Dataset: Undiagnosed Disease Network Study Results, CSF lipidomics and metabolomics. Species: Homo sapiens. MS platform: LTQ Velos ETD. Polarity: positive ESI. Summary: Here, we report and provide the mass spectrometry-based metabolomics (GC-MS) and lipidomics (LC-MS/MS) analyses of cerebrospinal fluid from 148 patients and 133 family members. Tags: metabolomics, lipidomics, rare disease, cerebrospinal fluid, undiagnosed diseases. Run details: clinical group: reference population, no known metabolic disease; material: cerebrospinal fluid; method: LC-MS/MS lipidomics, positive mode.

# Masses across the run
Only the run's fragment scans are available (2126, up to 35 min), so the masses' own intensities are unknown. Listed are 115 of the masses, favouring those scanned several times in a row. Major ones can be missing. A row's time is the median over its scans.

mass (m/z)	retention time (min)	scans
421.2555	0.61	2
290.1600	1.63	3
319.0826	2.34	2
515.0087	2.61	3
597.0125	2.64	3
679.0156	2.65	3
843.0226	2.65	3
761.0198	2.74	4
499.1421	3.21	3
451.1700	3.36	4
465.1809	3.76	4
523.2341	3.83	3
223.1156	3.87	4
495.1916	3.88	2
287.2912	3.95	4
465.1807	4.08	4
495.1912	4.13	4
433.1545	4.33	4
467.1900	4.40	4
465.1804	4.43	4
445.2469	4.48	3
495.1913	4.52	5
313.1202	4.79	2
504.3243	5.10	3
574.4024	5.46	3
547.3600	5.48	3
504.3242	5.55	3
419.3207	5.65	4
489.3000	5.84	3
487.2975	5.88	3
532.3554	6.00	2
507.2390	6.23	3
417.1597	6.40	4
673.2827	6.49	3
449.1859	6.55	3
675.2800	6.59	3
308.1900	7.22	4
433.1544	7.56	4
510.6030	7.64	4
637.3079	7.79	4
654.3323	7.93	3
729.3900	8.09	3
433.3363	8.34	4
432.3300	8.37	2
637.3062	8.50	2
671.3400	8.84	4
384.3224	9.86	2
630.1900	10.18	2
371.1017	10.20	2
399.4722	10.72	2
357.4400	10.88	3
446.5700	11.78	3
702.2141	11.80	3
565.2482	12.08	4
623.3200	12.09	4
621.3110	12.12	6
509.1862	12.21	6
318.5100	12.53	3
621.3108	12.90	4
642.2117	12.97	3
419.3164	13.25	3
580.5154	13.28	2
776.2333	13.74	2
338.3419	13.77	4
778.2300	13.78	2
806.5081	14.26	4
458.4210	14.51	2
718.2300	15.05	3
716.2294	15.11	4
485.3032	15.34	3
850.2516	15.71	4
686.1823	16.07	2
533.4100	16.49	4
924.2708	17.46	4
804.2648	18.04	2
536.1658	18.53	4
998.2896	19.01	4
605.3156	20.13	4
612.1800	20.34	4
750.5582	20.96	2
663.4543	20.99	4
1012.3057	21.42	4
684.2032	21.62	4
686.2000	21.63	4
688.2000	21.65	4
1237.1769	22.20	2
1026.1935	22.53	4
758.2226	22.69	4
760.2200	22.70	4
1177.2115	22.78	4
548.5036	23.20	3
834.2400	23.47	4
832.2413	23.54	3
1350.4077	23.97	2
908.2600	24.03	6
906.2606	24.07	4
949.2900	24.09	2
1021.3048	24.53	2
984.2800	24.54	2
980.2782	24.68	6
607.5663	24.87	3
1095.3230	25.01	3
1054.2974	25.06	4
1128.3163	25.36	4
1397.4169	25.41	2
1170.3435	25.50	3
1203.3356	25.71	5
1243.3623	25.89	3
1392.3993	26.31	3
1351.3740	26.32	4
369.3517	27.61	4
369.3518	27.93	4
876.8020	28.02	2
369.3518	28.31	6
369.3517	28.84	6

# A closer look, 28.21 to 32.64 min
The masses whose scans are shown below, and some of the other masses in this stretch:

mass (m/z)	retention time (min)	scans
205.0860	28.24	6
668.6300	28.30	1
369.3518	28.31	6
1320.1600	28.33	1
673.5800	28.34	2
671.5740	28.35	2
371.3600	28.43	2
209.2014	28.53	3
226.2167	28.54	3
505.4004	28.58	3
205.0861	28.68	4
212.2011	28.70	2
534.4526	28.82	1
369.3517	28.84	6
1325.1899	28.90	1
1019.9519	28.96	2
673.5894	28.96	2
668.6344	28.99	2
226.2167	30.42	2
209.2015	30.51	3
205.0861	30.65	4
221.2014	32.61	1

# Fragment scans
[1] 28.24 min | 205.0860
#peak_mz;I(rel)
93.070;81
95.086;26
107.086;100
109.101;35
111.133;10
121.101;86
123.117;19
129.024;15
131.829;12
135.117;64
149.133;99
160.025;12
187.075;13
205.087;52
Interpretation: The ion is C12H13O3+.

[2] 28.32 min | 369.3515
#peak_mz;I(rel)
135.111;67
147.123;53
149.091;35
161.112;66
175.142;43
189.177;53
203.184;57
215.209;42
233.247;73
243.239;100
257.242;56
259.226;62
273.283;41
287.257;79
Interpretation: The ion is C27H45+. A better scan would help confirm this. Much of the strong signal is not assigned to this ion.

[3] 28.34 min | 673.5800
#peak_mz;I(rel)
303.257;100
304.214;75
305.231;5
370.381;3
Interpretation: Ion formula probably C45H76NaO2+. The selected precursor is its M+2 isotope peak.

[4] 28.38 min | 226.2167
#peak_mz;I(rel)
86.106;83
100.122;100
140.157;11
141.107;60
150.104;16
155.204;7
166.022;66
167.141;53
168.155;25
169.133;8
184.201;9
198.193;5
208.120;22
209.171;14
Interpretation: Ion formula probably C14H28NO+. A better scan would help confirm this. Much of the strong signal is not assigned to this ion.

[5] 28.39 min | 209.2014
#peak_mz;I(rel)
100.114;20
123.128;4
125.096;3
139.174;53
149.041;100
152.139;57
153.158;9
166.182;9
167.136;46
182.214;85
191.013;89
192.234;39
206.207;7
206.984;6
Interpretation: The ion is C13H25N2+. A better scan would help confirm this.

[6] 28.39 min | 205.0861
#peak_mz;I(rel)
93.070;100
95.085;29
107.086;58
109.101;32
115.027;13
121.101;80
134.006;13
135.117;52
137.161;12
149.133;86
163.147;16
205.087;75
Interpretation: The ion is C12H13O3+.

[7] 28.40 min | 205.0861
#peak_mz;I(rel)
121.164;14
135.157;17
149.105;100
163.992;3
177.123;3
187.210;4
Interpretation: Ion formula probably C12H13O3+. A better scan would help confirm this. Much of the strong signal is not assigned to this ion.

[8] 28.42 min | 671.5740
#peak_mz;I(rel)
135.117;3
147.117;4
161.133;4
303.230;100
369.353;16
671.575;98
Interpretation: Tentatively the lipid CE 18:2 (C45H76O2, [M+Na]+). Estimated probability 0.58.
Peak formulas, by exact mass:
147.117: C11H15+
161.133: C12H17+
303.230: C18H32NaO2+
369.353: C27H45+
671.575: C45H76NaO2+ (precursor)

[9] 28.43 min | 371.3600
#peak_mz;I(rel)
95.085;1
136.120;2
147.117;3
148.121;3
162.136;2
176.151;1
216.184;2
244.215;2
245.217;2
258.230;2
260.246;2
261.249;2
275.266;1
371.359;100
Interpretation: Low-mass fragments fit 147.117 C11H15+, 95.085 C7H11+.

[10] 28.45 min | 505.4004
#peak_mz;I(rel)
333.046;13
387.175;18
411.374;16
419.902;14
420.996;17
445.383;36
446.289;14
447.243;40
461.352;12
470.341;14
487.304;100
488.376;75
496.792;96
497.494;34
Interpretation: Ion formula probably C30H53N2O4+.

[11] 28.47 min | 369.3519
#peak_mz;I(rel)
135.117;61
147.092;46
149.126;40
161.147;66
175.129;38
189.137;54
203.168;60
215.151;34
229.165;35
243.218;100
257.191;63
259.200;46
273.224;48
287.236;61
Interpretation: Ion formula probably C27H45+. A better scan would help confirm this. Much of the strong signal is not assigned to this ion.

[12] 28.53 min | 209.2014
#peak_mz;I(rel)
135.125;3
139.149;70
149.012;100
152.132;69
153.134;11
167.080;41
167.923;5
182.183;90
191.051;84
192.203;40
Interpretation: The ion is C13H25N2+. A better scan would help confirm this.

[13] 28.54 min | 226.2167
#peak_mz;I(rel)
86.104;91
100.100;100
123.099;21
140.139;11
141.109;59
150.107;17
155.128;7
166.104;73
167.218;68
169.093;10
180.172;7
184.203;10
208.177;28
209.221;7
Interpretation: Ion formula probably C14H28NO+. A better scan would help confirm this. Much of the strong signal is not assigned to this ion.

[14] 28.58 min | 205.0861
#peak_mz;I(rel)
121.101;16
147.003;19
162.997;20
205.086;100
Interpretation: Ion formula probably C12H13O3+. A better scan would help confirm this.

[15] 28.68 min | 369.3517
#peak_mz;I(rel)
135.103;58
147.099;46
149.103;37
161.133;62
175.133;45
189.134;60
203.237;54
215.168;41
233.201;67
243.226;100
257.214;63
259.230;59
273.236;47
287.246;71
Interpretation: The ion is C27H45+. A better scan would help confirm this. Much of the strong signal is not assigned to this ion.

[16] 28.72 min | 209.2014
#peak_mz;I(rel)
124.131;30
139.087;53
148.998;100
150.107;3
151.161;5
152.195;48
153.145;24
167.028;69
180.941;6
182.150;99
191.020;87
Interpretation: The ion is C13H25N2+. A better scan would help confirm this.

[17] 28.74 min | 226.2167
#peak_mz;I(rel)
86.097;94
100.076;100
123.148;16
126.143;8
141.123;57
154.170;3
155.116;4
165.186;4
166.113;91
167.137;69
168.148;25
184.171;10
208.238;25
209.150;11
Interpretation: Losses from the precursor: C3H6 to 184.171. Low-mass fragments fit 100.076 C5H10NO+, 86.097 C5H12N+. Possible markers: 86.097 (leucine or isoleucine immonium).

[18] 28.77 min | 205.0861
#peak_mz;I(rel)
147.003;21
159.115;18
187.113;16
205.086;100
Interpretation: Ion formula probably C12H13O3+. A better scan would help confirm this.

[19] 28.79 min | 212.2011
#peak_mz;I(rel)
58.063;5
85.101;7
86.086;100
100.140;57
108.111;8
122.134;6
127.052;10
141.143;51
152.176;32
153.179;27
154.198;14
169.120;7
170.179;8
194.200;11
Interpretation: Ion formula probably C13H26NO+. Much of the strong signal is not assigned to this ion.

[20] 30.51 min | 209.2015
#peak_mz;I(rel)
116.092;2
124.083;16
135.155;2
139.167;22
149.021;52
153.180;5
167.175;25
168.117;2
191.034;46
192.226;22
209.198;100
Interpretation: Reads as siloxane background ion. A better scan would help confirm this. Estimated probability 0.87.

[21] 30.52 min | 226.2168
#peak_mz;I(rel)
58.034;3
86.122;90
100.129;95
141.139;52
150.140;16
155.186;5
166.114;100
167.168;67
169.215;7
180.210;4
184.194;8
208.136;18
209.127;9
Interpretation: Ion formula probably C14H28NO+. A better scan would help confirm this. Much of the strong signal is not assigned to this ion.

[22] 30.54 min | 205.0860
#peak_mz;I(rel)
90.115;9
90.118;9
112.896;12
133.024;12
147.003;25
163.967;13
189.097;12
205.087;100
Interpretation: Ion formula probably C12H13O3+. A better scan would help confirm this.

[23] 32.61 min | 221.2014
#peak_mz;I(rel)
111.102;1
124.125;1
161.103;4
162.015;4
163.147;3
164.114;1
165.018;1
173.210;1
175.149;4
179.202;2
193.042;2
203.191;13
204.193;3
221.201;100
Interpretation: Losses from the precursor: H2O to 203.191.

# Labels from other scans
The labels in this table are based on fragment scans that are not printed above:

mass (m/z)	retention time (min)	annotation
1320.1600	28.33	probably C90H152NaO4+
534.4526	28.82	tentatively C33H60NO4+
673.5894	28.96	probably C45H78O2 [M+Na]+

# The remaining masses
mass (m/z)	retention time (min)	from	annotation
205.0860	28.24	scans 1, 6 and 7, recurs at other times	probably C12H13O3+ (perhaps background, or a peak's tail)
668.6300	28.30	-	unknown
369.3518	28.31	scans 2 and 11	probably C27H45+ (the spectrum may be mixed)
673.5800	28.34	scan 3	perhaps an isotope peak of C45H76NaO2+
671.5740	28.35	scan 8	tentatively CE 18:2, C45H76O2 [M+Na]+
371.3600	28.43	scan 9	unknown
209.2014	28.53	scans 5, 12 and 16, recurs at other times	probably C13H25N2+ (perhaps background, or a peak's tail)
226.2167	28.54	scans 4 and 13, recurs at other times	tentatively C14H28NO+ (the spectrum may be mixed) (perhaps background, or a peak's tail)
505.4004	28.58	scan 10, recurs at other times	tentatively C30H53N2O4+ (perhaps background, or a peak's tail)
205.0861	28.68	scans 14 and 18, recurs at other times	tentatively C12H13O3+ (perhaps background, or a peak's tail)
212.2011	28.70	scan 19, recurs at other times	tentatively C13H26NO+ (the spectrum may be mixed) (perhaps background, or a peak's tail)
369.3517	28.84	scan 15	probably C27H45+ (the spectrum may be mixed)
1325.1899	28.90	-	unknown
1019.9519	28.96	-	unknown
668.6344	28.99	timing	probably [M+NH4]+ of the molecule that gives 673.5894 (C45H78O2)
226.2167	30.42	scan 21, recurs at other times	tentatively C14H28NO+ (the spectrum may be mixed) (perhaps background, or a peak's tail)
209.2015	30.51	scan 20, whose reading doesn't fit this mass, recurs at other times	unknown (perhaps background, or a peak's tail)
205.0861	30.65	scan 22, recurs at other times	tentatively C12H13O3+ (perhaps background, or a peak's tail)
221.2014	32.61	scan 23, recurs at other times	unknown (perhaps background, or a peak's tail)

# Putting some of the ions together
- At 28.96 min, 2 masses probably come from one molecule, C45H78O2: 673.5894 [M+Na]+ and 668.6344 [M+NH4]+.